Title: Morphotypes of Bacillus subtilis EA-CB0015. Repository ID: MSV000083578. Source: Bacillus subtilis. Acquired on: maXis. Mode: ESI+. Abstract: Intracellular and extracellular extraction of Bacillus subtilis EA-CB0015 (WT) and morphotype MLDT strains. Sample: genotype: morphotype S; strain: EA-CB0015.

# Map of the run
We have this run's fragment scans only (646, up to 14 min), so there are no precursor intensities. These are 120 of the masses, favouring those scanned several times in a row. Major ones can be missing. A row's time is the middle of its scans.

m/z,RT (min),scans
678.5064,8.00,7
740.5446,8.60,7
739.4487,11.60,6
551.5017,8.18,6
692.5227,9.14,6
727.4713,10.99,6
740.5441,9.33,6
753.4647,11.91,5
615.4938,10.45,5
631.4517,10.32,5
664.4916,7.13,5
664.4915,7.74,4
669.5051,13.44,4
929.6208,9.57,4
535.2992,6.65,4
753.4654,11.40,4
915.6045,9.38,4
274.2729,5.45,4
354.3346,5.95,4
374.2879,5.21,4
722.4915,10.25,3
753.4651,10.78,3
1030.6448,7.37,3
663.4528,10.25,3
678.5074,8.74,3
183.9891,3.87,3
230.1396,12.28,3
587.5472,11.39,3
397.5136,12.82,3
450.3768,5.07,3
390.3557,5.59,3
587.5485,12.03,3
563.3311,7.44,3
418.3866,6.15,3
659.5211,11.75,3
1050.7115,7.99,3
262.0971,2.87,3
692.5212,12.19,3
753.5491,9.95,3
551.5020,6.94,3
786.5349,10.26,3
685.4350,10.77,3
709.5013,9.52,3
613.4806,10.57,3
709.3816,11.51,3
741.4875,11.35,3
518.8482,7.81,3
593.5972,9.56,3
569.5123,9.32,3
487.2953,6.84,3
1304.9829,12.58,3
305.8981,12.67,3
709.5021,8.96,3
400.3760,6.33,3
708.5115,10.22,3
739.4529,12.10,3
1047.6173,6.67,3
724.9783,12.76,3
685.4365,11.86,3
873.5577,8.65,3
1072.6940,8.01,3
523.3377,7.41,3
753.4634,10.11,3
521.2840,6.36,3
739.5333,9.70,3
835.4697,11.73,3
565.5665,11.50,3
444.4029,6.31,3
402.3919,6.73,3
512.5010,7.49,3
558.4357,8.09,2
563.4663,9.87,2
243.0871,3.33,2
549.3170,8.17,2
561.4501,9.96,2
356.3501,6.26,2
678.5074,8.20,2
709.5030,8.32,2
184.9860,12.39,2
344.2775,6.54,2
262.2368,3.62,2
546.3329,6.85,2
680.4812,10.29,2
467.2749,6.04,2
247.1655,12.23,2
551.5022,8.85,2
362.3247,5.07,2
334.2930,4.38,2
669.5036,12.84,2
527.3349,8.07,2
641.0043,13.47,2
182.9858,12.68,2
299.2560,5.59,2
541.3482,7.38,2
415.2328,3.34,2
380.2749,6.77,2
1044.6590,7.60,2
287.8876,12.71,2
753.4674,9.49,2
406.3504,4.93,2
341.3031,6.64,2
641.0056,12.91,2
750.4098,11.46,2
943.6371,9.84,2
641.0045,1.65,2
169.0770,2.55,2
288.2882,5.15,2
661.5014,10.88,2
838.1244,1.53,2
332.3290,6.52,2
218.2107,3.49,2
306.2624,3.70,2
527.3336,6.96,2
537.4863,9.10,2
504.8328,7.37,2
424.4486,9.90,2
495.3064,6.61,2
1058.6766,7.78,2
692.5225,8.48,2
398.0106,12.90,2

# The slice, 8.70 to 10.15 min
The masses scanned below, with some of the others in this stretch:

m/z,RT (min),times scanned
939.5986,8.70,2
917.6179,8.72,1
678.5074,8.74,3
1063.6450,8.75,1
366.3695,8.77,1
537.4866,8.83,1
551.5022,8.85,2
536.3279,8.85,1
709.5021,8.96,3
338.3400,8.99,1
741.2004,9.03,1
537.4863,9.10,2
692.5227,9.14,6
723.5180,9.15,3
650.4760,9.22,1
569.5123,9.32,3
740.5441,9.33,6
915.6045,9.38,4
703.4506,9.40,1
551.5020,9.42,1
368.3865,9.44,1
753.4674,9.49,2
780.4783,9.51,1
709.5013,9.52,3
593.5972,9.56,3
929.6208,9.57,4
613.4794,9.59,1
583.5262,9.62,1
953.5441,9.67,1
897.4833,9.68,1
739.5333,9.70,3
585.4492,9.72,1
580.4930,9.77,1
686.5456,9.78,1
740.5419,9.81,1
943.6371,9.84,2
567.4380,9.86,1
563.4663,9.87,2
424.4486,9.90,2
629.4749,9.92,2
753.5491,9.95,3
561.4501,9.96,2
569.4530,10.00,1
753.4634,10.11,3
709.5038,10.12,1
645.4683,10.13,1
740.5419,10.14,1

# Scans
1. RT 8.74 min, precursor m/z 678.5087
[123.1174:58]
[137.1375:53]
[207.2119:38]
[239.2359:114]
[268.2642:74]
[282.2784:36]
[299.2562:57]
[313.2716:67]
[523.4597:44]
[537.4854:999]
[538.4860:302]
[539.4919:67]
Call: PE 31:0, C36H72NO8P, [M+H]+; phosphatidylethanolamine by its class-specific fragments.
Peak formulas, by exact mass: 537.4854: C34H65O4+ | 299.2562: C18H35O3+ | 268.2642: C17H34NO+ | 239.2359: C16H31O+ | 123.1174: C9H15+

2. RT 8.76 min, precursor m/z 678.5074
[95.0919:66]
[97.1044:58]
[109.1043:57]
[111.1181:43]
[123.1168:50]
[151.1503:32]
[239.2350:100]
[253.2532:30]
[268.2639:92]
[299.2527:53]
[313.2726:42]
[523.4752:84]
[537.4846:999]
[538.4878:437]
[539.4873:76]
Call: Level 3: PE 31:0 | C36H72NO8P | [M+H]+. Only the total of carbons and double bonds is known.
Peak formulas, by exact mass: 523.4752: C33H63O4+ | 313.2726: C19H37O3+ | 268.2639: C17H34NO+ | 123.1168: C9H15+ | 111.1181: C8H15+

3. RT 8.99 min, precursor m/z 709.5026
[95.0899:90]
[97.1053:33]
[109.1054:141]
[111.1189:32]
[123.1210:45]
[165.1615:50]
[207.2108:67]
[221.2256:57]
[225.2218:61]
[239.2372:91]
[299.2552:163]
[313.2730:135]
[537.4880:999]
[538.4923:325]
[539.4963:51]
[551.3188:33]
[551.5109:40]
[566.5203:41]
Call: C37H74O10P+; most likely C37H73O10P as [M+H]+. No structure assigned. Class: Glycerophospholipids.
Peak formulas, by exact mass: 537.4880: C34H65O4+ | 313.2730: C19H37O3+ | 239.2372: C16H31O+ | 225.2218: C15H29O+ | 221.2256: C16H29+ | 207.2108: C15H27+

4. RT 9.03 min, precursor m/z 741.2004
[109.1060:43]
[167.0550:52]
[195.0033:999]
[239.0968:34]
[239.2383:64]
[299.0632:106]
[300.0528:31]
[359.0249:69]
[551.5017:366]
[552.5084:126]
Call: Likely siloxane background ion. This scan alone may not settle the call.

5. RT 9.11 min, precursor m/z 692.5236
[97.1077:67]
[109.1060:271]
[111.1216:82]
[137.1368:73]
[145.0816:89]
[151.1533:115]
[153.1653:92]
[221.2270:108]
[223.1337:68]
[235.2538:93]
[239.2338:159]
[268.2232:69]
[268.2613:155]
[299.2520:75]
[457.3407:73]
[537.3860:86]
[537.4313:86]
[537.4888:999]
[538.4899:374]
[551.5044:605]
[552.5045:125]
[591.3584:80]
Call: PE 32:0, C37H74NO8P, [M+H]+; phosphatidylethanolamine by its class-specific fragments. Only the total of carbons and double bonds is known.
Peak formulas, by exact mass: 551.5044: C35H67O4+ | 537.4888: C34H65O4+ | 537.4313: C29H62O6P+ | 223.1337: C13H19O3+ | 221.2270: C16H29+ | 153.1653: C11H21+

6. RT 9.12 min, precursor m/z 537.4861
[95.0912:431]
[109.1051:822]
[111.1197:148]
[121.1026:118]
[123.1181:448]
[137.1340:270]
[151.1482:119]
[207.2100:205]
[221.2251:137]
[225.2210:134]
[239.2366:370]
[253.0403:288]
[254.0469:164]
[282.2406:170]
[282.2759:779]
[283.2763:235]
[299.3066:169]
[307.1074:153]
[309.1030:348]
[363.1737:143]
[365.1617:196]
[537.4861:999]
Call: By mass alone: 137.1340 C10H17+, 123.1181 C9H15+, 121.1026 C9H13+.

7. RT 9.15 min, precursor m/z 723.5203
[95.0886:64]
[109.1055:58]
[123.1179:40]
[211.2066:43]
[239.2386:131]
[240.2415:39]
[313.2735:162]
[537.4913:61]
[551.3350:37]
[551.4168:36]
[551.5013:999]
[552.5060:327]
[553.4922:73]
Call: C38H76O10P+; most likely C38H75O10P as [M+H]+. No structure assigned. Class: Glycerophospholipids.
Peak formulas, by exact mass: 537.4913: C34H65O4+ | 313.2735: C19H37O3+ | 239.2386: C16H31O+ | 211.2066: C14H27O+ | 123.1179: C9H15+

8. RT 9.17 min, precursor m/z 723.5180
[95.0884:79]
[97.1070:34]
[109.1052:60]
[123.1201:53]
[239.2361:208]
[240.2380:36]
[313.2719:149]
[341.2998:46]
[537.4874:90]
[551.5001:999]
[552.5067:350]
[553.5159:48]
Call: C38H76O10P+; most likely C38H75O10P as [M+H]+. No structure assigned. Class: Glycerophospholipids.
Peak formulas, by exact mass: 537.4874: C34H65O4+ | 313.2719: C19H37O3+ | 239.2361: C16H31O+

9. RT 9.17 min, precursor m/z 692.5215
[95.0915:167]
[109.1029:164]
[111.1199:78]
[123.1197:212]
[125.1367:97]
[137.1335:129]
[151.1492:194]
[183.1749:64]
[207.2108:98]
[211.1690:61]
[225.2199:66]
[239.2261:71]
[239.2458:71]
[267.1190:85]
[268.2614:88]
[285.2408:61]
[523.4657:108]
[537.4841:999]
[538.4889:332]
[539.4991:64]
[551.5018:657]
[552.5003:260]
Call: Lipid: PE 32:0 (C37H74NO8P, [M+H]+).
Peak formulas, by exact mass: 552.5003: C34H66NO4+ | 551.5018: C35H67O4+ | 285.2408: C17H33O3+ | 225.2199: C15H29O+ | 211.1690: C13H23O2+ | 207.2108: C15H27+ | 183.1749: C12H23O+ | 151.1492: C11H19+ | 137.1335: C10H17+ | 109.1029: C8H13+

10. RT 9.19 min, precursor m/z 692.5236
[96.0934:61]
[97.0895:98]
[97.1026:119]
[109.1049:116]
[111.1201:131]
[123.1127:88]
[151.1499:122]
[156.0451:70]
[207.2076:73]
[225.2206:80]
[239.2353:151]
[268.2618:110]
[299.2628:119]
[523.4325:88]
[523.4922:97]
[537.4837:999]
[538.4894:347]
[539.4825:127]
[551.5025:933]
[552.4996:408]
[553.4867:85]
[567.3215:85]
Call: PE 32:0, C37H74NO8P, [M+H]+; phosphatidylethanolamine by its class-specific fragments.
Peak formulas, by exact mass: 553.4867: C34H65O5+ | 552.4996: C34H66NO4+ | 551.5025: C35H67O4+ | 523.4325: C32H59O5+ | 268.2618: C17H34NO+ | 225.2206: C15H29O+ | 156.0451: C10H6NO+ | 151.1499: C11H19+ | 97.1026: C7H13+

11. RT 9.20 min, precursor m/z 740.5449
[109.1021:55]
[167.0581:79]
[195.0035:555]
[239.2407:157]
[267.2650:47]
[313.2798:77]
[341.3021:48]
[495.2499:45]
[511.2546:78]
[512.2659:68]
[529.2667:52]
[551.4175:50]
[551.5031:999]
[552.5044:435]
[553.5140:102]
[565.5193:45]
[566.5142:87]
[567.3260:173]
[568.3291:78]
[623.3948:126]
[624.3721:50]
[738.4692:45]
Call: Level 3: PG 32:0 | C38H75O10P | [M+NH4]+.
Peak formulas, by exact mass: 566.5142: C35H68NO4+ | 565.5193: C36H69O4+ | 551.5031: C35H67O4+ | 109.1021: C8H13+

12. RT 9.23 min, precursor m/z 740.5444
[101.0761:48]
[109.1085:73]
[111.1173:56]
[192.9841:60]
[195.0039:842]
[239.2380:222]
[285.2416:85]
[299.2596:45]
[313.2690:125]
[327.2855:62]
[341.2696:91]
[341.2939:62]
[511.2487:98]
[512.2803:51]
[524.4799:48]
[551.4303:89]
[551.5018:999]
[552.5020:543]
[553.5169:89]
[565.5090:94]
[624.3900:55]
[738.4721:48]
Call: Best ion formula, uncertain: C38H79NO10P+. Class: Glycerophospholipids.
Peak formulas, by exact mass: 552.5020: C34H66NO4+ | 341.2696: C20H37O4+ | 299.2596: C18H35O3+ | 285.2416: C17H33O3+ | 239.2380: C16H31O+ | 111.1173: C8H15+

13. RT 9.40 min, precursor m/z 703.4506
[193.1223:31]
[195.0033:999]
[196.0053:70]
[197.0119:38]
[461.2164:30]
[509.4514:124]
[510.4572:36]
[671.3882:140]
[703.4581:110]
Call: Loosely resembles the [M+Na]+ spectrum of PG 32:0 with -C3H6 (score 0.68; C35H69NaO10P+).

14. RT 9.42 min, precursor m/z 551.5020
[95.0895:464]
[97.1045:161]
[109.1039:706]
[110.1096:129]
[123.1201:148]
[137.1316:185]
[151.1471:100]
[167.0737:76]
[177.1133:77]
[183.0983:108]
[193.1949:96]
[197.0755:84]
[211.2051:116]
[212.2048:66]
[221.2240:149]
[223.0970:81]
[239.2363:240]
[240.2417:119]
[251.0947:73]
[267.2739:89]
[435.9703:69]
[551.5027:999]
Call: Best ion formula, uncertain: C35H67O4+.

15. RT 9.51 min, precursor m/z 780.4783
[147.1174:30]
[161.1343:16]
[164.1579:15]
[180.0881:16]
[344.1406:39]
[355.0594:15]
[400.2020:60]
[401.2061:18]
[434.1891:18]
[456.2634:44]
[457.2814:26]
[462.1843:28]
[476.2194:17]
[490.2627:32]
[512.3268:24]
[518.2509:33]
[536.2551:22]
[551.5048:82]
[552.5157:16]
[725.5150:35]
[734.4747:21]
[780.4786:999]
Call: Neutral losses: CH2O2 to 734.4747. By mass alone: 147.1174 C11H15+.

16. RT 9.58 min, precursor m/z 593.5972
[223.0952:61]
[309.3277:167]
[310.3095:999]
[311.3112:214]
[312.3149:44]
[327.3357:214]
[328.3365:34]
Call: Likely CCCCCCCCCCCCCCCCCC(=O)NCCNC(=O)CCCCCCCCCCCCCCCCC or a close isomer (C38H76N2O2, [M+H]+). Class: Fatty Acyls.
Peak formulas, by exact mass: 327.3357: C20H43N2O+ | 310.3095: C20H40NO+ | 309.3277: C20H41N2+

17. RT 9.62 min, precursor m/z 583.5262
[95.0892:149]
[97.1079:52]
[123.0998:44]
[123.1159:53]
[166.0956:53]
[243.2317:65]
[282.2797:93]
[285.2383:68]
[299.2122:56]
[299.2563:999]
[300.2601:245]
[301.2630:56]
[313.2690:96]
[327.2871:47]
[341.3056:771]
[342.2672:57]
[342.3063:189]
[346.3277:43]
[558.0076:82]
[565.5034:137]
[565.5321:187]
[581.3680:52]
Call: C36H71O5+; most likely C36H70O5 as [M+H]+. No structure assigned. Class: Glycerolipids.
Peak formulas, by exact mass: 341.3056: C21H41O3+ | 299.2563: C18H35O3+ | 243.2317: C15H31O2+ | 123.1159: C9H15+

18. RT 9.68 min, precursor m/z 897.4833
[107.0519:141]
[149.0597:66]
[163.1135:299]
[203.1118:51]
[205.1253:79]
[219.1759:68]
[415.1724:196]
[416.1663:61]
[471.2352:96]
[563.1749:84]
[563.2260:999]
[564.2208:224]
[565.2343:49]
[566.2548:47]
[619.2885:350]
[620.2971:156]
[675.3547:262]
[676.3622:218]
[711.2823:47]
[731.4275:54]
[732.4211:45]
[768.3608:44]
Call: Best ion formula, uncertain: C53H69O12+.
Peak formulas, by exact mass: 731.4275: C48H59O6+ | 711.2823: C41H43O11+ | 675.3547: C40H51O9+ | 619.2885: C36H43O9+ | 565.2343: C28H37O12+ | 563.2260: C32H35O9+ | 415.1724: C30H23O2+ | 219.1759: C15H23O+ | 163.1135: C11H15O+ | 149.0597: C9H9O2+
Candidates for C53H68O12 [M+H]+, with the chance of each: 0.14 CC(C)(C)c1cc(CCC(=O)OCC(COC(=O)CCc2ccc(O)cc2)(COC(=O)CCc2ccc(O)cc2)COC(=O)CCc2cc(C(C)(C)C)c(O)c(C(C)(C)C)c2)ccc1O (in silico) | 0.86 not listed

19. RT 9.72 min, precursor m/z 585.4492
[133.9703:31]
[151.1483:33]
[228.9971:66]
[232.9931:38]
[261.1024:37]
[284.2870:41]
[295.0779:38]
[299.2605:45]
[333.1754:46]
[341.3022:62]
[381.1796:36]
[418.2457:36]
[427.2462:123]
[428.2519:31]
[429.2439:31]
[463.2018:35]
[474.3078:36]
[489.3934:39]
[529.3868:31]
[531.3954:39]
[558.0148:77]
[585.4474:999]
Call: The ion is C35H62NaO5+. Another ion of the same compound would help confirm this.

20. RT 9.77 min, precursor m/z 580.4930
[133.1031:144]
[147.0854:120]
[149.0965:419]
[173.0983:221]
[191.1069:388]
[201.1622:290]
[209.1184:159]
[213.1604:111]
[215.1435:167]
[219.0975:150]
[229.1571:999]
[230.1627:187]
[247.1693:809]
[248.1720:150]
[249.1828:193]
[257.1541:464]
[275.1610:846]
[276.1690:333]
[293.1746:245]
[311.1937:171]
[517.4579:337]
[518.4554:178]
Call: Best ion formula, uncertain: C35H66NO5+. Another ion of the same compound would help confirm this.

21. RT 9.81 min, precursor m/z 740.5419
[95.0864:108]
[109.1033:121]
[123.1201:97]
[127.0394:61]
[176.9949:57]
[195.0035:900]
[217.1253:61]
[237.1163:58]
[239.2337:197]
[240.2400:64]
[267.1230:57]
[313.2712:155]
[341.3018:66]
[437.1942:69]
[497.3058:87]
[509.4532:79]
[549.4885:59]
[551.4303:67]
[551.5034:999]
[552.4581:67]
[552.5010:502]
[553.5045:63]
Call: Best ion formula, uncertain: C38H79NO10P+. Another ion of the same compound would help confirm this.
Peak formulas, by exact mass: 552.5010: C34H66NO4+ | 551.5034: C35H67O4+ | 549.4885: C35H65O4+ | 267.1230: C14H19O5+ | 176.9949: C5H6O5P+ | 127.0394: C6H7O3+ | 95.0864: C7H11+

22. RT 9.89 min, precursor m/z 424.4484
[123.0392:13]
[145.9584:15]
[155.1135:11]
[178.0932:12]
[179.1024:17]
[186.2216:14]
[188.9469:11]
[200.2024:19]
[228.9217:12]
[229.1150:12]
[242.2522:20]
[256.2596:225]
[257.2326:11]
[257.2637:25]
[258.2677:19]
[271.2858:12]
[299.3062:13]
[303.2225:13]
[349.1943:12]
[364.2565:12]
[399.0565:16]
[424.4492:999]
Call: Best ion formula, uncertain: C28H58NO+.

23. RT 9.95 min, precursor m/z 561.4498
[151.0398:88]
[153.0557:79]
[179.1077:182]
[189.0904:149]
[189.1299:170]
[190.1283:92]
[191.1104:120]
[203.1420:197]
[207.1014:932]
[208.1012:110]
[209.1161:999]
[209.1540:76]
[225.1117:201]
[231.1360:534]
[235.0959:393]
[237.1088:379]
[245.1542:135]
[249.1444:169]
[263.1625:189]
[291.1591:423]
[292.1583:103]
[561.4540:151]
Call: C35H61O5+; most likely C35H60O5 as [M+H]+. No structure assigned.
Peak formulas, by exact mass: 561.4540: C35H61O5+ precursor | 291.1591: C17H23O4+ | 263.1625: C16H23O3+ | 245.1542: C16H21O2+ | 235.0959: C13H15O4+ | 225.1117: C12H17O4+ | 209.1540: C13H21O2+ | 209.1161: C12H17O3+ | 207.1014: C12H15O3+ | 203.1420: C14H19O+ | 189.0904: C12H13O2+ | 179.1077: C11H15O2+ | 153.0557: C8H9O3+ | 151.0398: C8H7O3+

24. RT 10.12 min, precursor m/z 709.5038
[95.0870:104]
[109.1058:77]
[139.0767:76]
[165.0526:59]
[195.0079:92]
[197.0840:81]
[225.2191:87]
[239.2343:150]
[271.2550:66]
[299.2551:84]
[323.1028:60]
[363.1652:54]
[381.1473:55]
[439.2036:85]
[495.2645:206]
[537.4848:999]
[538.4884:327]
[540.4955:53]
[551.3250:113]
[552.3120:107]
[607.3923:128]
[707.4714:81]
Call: C37H74O10P+; most likely C37H73O10P as [M+H]+. No structure assigned. Class: Glycerophospholipids.
Peak formulas, by exact mass: 323.1028: C16H20O5P+ | 139.0767: C8H11O2+ | 95.0870: C7H11+

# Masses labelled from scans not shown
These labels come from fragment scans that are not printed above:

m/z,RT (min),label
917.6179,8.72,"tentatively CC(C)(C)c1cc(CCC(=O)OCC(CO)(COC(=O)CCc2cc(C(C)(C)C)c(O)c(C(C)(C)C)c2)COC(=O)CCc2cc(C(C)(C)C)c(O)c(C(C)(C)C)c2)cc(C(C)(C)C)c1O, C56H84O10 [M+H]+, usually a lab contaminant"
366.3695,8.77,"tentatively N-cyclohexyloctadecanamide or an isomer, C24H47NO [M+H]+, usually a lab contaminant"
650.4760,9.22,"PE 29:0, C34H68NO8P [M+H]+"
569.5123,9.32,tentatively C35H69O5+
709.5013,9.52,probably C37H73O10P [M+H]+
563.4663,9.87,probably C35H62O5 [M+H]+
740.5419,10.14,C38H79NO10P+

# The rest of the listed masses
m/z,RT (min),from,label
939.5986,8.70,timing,"probably [M+Na]+ of the molecule that gives 917.6179 (C56H84O10), usually a lab contaminant"
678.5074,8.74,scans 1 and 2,"PE 31:0, C36H72NO8P [M+H]+"
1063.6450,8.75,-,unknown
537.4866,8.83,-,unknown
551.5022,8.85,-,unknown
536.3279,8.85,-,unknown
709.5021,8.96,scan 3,probably C37H73O10P [M+H]+
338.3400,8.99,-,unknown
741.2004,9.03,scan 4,probably a siloxane background ion
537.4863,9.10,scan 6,unknown
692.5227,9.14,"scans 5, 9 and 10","PE 32:0, C37H74NO8P [M+H]+"
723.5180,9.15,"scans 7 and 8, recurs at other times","probably C38H75O10P [M+H]+ (perhaps background, or a peak's tail)"
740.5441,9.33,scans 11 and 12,"PG 32:0 or its isomer BMP, C38H75O10P [M+NH4]+"
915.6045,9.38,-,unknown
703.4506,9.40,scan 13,unknown
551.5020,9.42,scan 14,tentatively C35H67O4+
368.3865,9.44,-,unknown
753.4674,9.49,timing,probably [M+2Na-H]+ of the molecule that gives 709.5013 (C37H73O10P)
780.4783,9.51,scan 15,unknown
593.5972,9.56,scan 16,"likely CCCCCCCCCCCCCCCCCC(=O)NCCNC(=O)CCCCCCCCCCCCCCCCC or an isomer, C38H76N2O2 [M+H]+, usually a lab contaminant"
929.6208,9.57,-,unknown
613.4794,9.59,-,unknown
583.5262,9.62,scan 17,probably C36H70O5 [M+H]+
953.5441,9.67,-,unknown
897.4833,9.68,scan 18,tentatively C53H69O12+
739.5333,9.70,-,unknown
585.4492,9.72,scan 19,probably C35H62NaO5+
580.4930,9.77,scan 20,tentatively C35H66NO5+
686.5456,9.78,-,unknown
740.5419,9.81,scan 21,tentatively C38H79NO10P+
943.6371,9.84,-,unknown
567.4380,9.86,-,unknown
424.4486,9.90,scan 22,tentatively C28H58NO+
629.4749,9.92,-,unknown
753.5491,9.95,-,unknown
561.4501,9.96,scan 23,probably C35H60O5 [M+H]+
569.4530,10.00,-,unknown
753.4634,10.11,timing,probably [M+2Na-H]+ of the molecule that gives 709.5038 (C37H73O10P)
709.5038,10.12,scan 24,probably C37H73O10P [M+H]+
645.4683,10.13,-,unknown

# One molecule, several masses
- At 8.72 min, 2 masses probably come from one molecule, tentatively CC(C)(C)c1cc(CCC(=O)OCC(CO)(COC(=O)CCc2cc(C(C)(C)C)c(O)c(C(C)(C)C)c2)COC(=O)CCc2cc(C(C)(C)C)c(O)c(C(C)(C)C)c2)cc(C(C)(C)C)c1O (C56H84O10), usually a lab contaminant: 917.6179 [M+H]+ and 939.5986 [M+Na]+.
- At 9.52 min, 2 masses probably come from one molecule, C37H73O10P: 709.5013 [M+H]+ and 753.4674 [M+2Na-H]+.
- At 10.12 min, 2 masses probably come from one molecule, C37H73O10P: 709.5038 [M+H]+ and 753.4634 [M+2Na-H]+.